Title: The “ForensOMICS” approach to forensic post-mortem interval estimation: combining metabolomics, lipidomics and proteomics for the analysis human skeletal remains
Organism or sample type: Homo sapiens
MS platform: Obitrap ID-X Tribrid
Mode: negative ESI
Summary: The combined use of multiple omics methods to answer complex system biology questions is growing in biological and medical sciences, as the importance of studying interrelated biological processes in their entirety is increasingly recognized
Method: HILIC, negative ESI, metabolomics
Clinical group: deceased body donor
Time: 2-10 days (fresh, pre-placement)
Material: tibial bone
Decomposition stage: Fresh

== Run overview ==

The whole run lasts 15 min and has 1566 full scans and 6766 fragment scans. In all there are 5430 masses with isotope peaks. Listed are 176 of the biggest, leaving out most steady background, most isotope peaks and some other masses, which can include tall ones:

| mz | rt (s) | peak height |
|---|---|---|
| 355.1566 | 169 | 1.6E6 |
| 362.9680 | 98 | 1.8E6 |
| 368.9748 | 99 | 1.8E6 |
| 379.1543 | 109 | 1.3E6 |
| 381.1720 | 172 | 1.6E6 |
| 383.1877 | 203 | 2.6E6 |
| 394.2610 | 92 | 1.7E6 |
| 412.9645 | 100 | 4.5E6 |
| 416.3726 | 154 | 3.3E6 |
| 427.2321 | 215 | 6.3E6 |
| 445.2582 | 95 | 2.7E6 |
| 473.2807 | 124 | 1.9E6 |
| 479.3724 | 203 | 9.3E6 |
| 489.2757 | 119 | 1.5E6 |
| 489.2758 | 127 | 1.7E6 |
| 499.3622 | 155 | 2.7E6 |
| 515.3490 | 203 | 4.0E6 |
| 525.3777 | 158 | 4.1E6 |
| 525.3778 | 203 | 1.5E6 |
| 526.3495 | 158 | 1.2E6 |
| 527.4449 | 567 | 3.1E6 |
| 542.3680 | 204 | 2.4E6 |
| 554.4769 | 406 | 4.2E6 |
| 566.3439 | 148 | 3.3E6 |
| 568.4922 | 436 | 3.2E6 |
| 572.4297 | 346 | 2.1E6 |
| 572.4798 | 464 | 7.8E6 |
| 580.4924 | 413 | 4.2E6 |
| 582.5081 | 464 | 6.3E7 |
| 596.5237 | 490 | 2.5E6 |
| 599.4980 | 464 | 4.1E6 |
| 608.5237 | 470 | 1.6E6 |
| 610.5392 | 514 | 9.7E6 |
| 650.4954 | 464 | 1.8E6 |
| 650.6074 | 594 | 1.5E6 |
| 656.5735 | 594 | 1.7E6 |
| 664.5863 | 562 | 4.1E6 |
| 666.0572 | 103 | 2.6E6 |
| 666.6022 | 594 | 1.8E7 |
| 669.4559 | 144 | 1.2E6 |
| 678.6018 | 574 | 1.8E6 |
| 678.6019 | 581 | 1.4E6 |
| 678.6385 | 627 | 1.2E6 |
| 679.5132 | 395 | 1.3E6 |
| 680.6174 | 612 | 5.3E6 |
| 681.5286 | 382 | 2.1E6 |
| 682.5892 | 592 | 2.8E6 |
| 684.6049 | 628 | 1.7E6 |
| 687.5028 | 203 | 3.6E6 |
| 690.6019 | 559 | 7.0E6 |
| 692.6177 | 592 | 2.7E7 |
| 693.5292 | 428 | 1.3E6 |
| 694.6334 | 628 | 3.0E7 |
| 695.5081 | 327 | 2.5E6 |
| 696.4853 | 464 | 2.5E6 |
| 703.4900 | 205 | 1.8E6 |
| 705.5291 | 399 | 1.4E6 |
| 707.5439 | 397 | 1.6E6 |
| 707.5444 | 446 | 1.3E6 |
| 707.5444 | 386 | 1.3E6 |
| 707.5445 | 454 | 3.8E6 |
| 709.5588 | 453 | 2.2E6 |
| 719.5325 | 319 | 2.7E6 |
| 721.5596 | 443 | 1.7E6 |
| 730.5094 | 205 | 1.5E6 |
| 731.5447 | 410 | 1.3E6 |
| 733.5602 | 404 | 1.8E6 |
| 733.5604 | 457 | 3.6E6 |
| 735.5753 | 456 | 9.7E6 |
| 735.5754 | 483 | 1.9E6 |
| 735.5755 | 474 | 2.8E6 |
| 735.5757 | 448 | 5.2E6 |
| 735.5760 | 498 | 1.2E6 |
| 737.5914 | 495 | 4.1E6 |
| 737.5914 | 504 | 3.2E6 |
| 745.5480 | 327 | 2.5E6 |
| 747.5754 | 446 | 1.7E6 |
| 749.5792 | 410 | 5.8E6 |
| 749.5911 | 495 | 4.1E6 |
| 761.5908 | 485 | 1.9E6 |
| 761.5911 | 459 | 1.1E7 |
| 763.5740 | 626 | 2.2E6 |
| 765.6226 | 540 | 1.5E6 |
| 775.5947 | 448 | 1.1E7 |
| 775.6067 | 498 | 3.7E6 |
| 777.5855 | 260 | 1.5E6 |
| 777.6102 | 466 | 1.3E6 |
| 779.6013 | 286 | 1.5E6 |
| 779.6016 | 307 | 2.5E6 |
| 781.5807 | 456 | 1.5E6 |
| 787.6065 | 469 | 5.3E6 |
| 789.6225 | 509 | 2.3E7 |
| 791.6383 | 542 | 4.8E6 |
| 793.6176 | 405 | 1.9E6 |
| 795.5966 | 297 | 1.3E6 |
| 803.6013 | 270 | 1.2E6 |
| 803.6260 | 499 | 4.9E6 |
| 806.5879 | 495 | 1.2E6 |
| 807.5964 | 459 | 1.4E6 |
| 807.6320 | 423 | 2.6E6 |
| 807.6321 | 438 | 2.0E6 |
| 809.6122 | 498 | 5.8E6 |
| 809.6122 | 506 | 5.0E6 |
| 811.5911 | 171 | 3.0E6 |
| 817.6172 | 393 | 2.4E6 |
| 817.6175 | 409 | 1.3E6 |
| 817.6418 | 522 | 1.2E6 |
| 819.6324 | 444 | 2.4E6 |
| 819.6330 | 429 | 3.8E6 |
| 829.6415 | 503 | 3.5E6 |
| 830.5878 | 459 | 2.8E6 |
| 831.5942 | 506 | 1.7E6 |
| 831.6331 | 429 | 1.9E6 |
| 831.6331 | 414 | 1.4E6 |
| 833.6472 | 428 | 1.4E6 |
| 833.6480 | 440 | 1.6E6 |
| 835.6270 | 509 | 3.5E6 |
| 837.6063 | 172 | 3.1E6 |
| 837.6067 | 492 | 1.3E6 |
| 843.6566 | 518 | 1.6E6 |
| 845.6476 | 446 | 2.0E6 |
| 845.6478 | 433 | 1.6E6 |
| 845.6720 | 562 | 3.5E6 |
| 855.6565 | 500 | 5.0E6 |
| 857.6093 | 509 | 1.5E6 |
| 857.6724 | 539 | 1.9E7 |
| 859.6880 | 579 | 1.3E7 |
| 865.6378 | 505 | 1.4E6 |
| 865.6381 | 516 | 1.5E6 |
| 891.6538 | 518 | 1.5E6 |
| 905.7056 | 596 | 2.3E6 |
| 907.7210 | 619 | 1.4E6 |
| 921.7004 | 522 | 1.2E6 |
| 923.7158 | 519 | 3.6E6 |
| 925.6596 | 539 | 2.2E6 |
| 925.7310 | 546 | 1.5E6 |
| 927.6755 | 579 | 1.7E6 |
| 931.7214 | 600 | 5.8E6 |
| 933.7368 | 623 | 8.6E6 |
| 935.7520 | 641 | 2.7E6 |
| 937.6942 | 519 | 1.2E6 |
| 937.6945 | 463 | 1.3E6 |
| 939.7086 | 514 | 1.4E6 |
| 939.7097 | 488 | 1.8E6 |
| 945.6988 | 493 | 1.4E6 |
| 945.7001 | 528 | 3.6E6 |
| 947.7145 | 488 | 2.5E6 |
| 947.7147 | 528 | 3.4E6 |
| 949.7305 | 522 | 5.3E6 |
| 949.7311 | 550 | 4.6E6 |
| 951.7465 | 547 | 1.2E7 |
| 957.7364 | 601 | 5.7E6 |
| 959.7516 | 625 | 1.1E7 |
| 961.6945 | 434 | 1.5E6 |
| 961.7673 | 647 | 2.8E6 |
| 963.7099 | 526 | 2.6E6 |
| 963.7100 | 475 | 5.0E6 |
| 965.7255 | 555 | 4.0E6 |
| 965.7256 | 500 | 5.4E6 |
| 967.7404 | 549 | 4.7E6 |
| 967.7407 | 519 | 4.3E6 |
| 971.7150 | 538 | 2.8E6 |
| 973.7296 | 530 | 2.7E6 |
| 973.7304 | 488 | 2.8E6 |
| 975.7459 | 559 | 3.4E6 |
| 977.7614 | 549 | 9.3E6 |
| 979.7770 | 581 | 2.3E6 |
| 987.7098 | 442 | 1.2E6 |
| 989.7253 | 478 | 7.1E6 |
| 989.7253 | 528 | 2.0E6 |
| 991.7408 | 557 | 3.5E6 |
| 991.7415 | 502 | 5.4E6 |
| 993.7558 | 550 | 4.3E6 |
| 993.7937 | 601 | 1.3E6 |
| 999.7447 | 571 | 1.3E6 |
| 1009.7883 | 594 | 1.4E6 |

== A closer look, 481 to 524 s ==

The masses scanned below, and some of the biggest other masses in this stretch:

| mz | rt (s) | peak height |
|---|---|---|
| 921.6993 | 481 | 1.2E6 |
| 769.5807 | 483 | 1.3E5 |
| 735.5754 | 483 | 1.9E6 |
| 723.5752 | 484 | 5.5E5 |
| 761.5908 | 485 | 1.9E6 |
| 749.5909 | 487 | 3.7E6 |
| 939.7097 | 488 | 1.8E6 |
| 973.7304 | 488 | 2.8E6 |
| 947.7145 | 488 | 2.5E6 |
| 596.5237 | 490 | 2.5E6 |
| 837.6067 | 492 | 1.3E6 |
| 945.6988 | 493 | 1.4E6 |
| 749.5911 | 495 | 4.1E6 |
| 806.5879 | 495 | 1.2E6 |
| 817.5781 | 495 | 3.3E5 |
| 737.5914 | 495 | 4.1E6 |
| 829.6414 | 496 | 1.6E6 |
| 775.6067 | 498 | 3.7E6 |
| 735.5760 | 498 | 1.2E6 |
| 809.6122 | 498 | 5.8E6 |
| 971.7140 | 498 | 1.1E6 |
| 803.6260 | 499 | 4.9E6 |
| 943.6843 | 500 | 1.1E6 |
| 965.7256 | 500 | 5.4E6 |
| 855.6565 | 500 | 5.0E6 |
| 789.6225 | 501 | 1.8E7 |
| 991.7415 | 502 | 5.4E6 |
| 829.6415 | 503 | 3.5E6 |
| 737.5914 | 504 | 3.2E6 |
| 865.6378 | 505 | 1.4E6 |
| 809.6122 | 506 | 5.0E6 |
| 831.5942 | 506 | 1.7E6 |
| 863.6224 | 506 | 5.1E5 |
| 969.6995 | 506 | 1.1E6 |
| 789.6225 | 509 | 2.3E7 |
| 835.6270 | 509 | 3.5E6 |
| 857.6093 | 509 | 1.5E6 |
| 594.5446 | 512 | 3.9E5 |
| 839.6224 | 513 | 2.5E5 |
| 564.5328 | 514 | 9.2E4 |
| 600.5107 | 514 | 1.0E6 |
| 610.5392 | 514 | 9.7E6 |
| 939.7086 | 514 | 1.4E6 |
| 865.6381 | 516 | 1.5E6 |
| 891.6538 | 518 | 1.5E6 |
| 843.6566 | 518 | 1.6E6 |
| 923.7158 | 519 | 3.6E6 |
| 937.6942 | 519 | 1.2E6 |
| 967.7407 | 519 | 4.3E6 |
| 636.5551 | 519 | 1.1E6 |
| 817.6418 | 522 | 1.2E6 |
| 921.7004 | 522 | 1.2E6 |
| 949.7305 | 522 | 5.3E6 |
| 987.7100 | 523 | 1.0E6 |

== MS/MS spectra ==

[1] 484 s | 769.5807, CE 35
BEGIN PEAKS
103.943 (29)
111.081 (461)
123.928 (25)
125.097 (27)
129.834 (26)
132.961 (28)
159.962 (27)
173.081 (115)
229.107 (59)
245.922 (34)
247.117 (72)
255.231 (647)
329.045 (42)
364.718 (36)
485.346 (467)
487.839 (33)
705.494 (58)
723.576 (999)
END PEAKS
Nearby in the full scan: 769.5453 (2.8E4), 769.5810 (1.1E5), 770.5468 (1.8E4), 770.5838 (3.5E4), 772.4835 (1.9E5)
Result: The ion is C44H81O10-.
Assigned peaks:
m/z 723.576 C43H79O8- (loss of CH2O2)
m/z 485.346 C27H49O7-
m/z 255.231 C16H31O2-
m/z 247.117 C11H19O6-
m/z 229.107 C11H17O5-
m/z 173.081 C8H13O4-
m/z 111.081 C7H11O-

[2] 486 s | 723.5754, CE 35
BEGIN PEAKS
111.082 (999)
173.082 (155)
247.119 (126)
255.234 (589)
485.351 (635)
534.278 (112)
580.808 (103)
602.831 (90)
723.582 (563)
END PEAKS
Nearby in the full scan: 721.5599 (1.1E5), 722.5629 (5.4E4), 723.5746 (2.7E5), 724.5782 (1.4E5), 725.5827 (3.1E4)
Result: Ion C43H79O8-, likely [M-H]- of C43H80O8; structure open. Class: Glycerolipids.
Assigned peaks:
m/z 723.582 C43H79O8- precursor
m/z 485.351 C27H49O7-
m/z 255.234 C16H31O2-
m/z 247.119 C11H19O6-
m/z 173.082 C8H13O4-
m/z 111.082 C7H11O-

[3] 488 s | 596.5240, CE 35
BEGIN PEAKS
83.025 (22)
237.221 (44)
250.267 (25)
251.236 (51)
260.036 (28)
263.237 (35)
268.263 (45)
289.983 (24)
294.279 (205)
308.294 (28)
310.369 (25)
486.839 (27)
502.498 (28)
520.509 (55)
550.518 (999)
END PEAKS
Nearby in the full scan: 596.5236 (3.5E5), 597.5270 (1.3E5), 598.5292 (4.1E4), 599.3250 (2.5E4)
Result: C35H69NO3, [M+HCOO]-: Cer 35:1;O2 or an isomer (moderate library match).
Assigned peaks:
m/z 550.518 C35H68NO3- (loss of CH2O2)
m/z 502.498 C34H64NO- (loss of C2H6O4)
m/z 294.279 C19H36NO-
m/z 268.263 C17H34NO-
m/z 263.237 C18H31O-
m/z 251.236 C17H31O-
m/z 237.221 C16H29O-

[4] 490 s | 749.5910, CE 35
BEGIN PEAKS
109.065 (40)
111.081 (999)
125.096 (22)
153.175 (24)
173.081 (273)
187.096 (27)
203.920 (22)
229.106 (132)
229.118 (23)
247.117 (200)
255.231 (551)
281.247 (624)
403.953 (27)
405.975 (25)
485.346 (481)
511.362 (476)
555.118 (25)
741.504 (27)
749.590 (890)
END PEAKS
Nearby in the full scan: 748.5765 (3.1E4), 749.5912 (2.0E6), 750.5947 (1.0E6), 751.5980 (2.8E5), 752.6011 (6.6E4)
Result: Ion C45H81O8-, likely [M-H]- of C45H82O8; structure open.
Assigned peaks:
m/z 749.590 C45H81O8- precursor
m/z 511.362 C29H51O7-
m/z 485.346 C27H49O7-
m/z 281.247 C18H33O2-
m/z 255.231 C16H31O2-
m/z 247.117 C11H19O6-
m/z 229.106 C11H17O5-
m/z 173.081 C8H13O4-
m/z 111.081 C7H11O-
m/z 109.065 C7H9O-

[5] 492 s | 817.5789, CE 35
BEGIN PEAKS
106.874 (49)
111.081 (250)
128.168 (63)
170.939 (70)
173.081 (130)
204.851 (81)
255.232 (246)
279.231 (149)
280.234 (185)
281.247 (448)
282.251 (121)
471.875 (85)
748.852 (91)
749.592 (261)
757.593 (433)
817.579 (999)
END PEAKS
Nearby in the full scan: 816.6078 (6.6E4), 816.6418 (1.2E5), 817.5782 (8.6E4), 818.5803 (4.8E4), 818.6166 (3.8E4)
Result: Ion C46H82NaO10-, likely [M-H+HCOONa]- of C45H82O8; structure open. This ion alone may not settle the call.
Assigned peaks:
m/z 817.579 C46H82NaO10- precursor
m/z 255.232 C16H31O2-
m/z 173.081 C8H13O4-
m/z 111.081 C7H11O-

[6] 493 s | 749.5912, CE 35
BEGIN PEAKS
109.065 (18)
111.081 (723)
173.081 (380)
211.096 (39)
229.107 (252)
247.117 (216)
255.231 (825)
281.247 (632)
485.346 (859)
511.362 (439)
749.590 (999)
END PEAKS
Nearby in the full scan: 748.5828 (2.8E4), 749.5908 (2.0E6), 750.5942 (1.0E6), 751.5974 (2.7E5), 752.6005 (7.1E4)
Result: Appears at about the same time as scan 5, and the two masses fit one molecule, C45H82O8, as [M-H+HCOONa]- there and [M-H]- here. The ion is then C45H81O8-.
Assigned peaks:
m/z 749.590 C45H81O8- precursor
m/z 511.362 C29H51O7-
m/z 485.346 C27H49O7-
m/z 281.247 C18H33O2-
m/z 255.231 C16H31O2-
m/z 247.117 C11H19O6-
m/z 229.107 C11H17O5-
m/z 211.096 C11H15O4-
m/z 173.081 C8H13O4-
m/z 111.081 C7H11O-

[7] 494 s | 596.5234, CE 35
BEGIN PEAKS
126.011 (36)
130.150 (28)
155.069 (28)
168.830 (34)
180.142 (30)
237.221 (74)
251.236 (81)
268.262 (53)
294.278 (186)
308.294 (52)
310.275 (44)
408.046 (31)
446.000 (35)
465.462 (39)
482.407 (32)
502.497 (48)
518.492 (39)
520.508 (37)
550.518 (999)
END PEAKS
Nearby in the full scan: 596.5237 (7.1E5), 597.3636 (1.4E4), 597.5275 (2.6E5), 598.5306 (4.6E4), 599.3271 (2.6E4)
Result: Level 3: C35H69NO3 | [M+HCOO]- | Cer 35:1;O2 or isomer.
Assigned peaks:
m/z 550.518 C35H68NO3- (loss of CH2O2)
m/z 520.508 C34H66NO2- (loss of C2H4O3)
m/z 502.497 C34H64NO- (loss of C2H6O4)
m/z 310.275 C19H36NO2-
m/z 294.278 C19H36NO-
m/z 268.262 C17H34NO-
m/z 251.236 C17H31O-
m/z 237.221 C16H29O-

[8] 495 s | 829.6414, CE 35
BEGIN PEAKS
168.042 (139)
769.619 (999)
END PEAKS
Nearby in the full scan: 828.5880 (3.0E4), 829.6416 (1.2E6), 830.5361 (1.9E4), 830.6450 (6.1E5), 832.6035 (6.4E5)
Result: [M+HCOO]- of SM 40:2;O2, C45H89N2O6P.
Assigned peaks:
m/z 769.619 C44H86N2O6P- (loss of C2H4O2)
m/z 168.042 C4H11NO4P-

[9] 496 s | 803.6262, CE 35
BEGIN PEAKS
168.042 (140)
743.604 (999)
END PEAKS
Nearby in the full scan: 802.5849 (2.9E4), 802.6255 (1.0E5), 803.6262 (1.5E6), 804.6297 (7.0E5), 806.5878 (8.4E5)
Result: [M+HCOO]- of SM 38:1;O2, C43H87N2O6P.
Assigned peaks:
m/z 743.604 C42H84N2O6P- (loss of C2H4O2)
m/z 168.042 C4H11NO4P-

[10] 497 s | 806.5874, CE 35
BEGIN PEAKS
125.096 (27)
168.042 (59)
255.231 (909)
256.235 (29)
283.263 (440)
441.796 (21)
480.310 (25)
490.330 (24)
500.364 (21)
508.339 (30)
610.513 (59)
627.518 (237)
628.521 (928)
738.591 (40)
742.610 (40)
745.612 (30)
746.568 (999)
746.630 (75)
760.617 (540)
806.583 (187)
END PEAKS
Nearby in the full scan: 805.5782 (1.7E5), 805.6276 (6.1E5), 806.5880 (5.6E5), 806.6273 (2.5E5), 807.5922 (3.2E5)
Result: The fragments point to phosphatidylcholine: PC 16:0_18:0, C42H84NO8P, [M+HCOO]-.
Assigned peaks:
m/z 806.583 C43H85NO10P- precursor
m/z 746.568 C41H81NO8P- (loss of C2H4O2)
m/z 627.518 C37H71O7-
m/z 283.263 C18H35O2-
m/z 255.231 C16H31O2-
m/z 168.042 C4H11NO4P-

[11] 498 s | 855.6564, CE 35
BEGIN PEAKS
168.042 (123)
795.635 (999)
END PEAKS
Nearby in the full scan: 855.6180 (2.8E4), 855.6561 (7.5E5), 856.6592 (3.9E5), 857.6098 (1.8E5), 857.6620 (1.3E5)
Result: Ion C48H92N2O8P-, likely [M+HCOO]- of C47H91N2O6P; structure open.
Assigned peaks:
m/z 795.635 C46H88N2O6P- (loss of C2H4O2)
m/z 168.042 C4H11NO4P-

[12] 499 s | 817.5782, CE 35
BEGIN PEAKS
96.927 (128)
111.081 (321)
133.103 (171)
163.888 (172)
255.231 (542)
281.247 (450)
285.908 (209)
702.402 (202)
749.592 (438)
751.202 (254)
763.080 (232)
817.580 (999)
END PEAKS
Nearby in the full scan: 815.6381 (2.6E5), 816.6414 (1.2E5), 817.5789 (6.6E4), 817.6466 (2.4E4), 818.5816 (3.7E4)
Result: Ion C46H82NaO10-, likely [M-H+HCOONa]- of C45H82O8; structure open. This ion alone may not settle the call.
Assigned peaks:
m/z 817.580 C46H82NaO10- precursor
m/z 255.231 C16H31O2-
m/z 133.103 C10H13-
m/z 111.081 C7H11O-

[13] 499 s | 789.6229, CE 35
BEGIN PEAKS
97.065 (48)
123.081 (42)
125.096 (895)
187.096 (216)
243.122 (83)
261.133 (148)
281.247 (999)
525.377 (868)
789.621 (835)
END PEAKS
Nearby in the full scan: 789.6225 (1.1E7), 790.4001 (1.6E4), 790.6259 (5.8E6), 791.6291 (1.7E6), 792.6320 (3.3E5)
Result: Best ion formula, uncertain: C48H85O8-.
Assigned peaks:
m/z 789.621 C48H85O8- precursor
m/z 525.377 C30H53O7-
m/z 281.247 C18H33O2-
m/z 261.133 C12H21O6-
m/z 243.122 C12H19O5-
m/z 187.096 C9H15O4-
m/z 125.096 C8H13O-
m/z 123.081 C8H11O-
m/z 97.065 C6H9O-

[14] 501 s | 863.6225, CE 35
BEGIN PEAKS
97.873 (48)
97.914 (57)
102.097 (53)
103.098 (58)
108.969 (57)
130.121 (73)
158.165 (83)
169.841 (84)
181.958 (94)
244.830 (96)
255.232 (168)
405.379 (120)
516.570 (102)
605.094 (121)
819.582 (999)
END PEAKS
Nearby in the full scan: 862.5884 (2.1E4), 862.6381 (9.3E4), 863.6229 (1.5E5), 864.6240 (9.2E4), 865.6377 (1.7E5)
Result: Unassigned.

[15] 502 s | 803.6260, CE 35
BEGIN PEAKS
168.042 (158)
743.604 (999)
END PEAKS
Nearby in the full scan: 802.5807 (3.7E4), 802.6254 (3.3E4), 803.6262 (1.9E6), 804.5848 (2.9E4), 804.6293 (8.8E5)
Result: [M+HCOO]- of SM 38:1;O2, C43H87N2O6P.
Assigned peaks:
m/z 743.604 C42H84N2O6P- (loss of C2H4O2)
m/z 168.042 C4H11NO4P-

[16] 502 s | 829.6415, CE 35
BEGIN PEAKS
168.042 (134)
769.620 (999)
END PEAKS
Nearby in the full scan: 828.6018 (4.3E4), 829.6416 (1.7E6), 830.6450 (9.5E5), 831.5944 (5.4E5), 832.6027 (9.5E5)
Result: [M+HCOO]- of SM 40:2;O2, C45H89N2O6P.
Assigned peaks:
m/z 769.620 C44H86N2O6P- (loss of C2H4O2)
m/z 168.042 C4H11NO4P-

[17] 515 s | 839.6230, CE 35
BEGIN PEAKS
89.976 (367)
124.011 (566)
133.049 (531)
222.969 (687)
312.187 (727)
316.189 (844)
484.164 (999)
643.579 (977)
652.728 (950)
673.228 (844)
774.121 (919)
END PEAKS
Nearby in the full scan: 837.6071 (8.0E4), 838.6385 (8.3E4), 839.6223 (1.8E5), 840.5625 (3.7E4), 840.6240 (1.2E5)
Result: Best ion formula, uncertain: C45H89N2NaO8P-. This ion alone may not settle the call.

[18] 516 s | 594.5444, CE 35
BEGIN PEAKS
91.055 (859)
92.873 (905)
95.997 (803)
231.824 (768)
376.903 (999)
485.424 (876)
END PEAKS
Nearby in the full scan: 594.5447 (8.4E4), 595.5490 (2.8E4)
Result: Best ion formula, uncertain: C37H72NO4-. This ion alone may not settle the call. Much of the strong signal is not assigned to this ion.

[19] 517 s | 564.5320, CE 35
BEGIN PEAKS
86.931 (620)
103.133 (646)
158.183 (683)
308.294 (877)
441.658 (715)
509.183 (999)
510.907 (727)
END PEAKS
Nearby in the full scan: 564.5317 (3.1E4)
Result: Best ion formula, uncertain: C36H70NO3-. A better scan would help confirm this. Much of the strong signal is not assigned to this ion.

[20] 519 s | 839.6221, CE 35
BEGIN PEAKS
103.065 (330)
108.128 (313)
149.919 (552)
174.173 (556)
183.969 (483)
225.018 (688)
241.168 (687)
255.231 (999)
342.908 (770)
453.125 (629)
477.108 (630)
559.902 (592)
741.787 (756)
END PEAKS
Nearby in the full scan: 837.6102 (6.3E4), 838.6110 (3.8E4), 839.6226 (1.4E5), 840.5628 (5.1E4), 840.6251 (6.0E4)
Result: Best ion formula, uncertain: C45H89N2NaO8P-. This ion alone may not settle the call.

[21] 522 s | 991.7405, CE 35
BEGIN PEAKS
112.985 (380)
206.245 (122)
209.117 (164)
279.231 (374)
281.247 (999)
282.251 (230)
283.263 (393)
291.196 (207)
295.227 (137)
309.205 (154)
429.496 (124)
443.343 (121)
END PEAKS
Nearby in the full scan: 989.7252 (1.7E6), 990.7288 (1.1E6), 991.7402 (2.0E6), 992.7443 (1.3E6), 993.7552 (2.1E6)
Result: Best ion formula, uncertain: C58H103O12-. This ion alone may not settle the call.
Assigned peaks:
m/z 309.205 C18H29O4-
m/z 295.227 C18H31O3-
m/z 291.196 C18H27O3-
m/z 283.263 C18H35O2-
m/z 281.247 C18H33O2-
m/z 279.231 C18H31O2-
m/z 209.117 C12H17O3-

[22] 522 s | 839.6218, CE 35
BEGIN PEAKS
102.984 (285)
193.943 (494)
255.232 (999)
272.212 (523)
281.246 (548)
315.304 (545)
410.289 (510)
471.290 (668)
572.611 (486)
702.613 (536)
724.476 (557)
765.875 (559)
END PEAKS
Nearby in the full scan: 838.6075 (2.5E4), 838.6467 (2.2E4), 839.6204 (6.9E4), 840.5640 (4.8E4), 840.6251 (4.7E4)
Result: Best ion formula, uncertain: C45H89N2NaO8P-. This ion alone may not settle the call.
Assigned peaks:
m/z 702.613 C41H85NO5P-
m/z 255.232 C16H31O2-

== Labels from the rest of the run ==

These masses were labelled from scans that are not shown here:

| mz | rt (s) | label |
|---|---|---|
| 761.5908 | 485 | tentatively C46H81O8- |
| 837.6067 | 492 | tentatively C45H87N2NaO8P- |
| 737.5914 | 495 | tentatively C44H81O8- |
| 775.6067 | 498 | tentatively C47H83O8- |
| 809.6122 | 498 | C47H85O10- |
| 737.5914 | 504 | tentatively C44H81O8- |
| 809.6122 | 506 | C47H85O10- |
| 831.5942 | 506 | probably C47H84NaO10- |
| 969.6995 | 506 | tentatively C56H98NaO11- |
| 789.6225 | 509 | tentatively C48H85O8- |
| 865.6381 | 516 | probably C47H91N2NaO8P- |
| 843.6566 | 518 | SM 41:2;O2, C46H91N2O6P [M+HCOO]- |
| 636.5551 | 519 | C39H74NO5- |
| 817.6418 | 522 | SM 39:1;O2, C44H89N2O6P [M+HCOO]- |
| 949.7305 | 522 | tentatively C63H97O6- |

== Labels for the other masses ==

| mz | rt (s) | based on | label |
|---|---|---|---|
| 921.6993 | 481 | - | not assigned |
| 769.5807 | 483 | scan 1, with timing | probably [M+HCOO]- of the molecule that gives 723.5752 (C43H80O8) |
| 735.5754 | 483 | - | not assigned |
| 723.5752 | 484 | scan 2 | probably C43H80O8 [M-H]- |
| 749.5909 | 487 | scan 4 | probably C45H82O8 [M-H]- |
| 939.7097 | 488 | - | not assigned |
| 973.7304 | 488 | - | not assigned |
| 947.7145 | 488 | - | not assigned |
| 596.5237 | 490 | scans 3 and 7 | tentatively Cer 35:1;O2 or an isomer, C35H69NO3 [M+HCOO]- |
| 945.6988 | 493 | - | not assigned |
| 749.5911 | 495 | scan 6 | probably C45H82O8 [M-H]- |
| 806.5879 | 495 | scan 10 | PC 16:0_18:0, C42H84NO8P [M+HCOO]- |
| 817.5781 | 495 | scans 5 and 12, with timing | probably [M-H+HCOONa]- of the molecule that gives 749.5911 (C45H82O8) |
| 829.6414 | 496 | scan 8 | SM 40:2;O2, C45H89N2O6P [M+HCOO]- |
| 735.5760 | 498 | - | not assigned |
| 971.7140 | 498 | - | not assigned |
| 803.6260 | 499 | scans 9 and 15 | SM 38:1;O2, C43H87N2O6P [M+HCOO]- |
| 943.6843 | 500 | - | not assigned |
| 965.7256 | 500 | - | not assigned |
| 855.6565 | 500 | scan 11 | probably C47H91N2O6P [M+HCOO]- |
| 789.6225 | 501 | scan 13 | tentatively C48H85O8- |
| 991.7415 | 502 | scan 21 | tentatively C58H103O12- |
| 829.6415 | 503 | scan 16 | SM 40:2;O2, C45H89N2O6P [M+HCOO]- |
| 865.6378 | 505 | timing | probably [M-H+CH3COONa]- of the molecule that gives 829.6415 (SM 40:2;O2) |
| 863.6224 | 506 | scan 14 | not assigned |
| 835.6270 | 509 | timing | probably [M+HCOO]- of the molecule that gives 789.6225 (tentatively C48H86O8) |
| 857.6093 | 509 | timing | probably [M-H+HCOONa]- of the molecule that gives 789.6225 (tentatively C48H86O8) |
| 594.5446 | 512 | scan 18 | tentatively C37H72NO4- (the spectrum may be mixed) |
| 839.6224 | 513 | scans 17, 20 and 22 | tentatively C45H89N2NaO8P- |
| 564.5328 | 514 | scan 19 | tentatively C36H70NO3- (the spectrum may be mixed), which with 610.5392 and 600.5107 fits [M-H]- of C36H71NO3 |
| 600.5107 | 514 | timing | probably [M+Cl]- of the molecule that gives 564.5328 (tentatively C36H71NO3) |
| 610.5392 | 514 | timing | probably [M+HCOO]- of the molecule that gives 564.5328 (tentatively C36H71NO3) |
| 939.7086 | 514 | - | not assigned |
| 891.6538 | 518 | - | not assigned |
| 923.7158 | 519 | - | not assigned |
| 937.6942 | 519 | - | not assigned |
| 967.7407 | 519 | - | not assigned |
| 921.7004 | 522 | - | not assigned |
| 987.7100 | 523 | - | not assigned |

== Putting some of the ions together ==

- At 484 s, 2 masses probably come from one molecule, C43H80O8: 723.5752 [M-H]- and 769.5807 [M+HCOO]-.
- At 495 s, 2 masses probably come from one molecule, C45H82O8: 749.5911 [M-H]- and 817.5781 [M-H+HCOONa]-.
- At 503 s, 2 masses probably come from one molecule, SM 40:2;O2 (C45H89N2O6P): 829.6415 [M+HCOO]- and 865.6378 [M-H+CH3COONa]-.
- At 509 s, 3 masses probably come from one molecule, C48H86O8: 789.6225 [M-H]-, 835.6270 [M+HCOO]- and 857.6093 [M-H+HCOONa]-.
- At 514 s, 3 masses probably come from one molecule, C36H71NO3: 564.5328 [M-H]-, 610.5392 [M+HCOO]- and 600.5107 [M+Cl]-.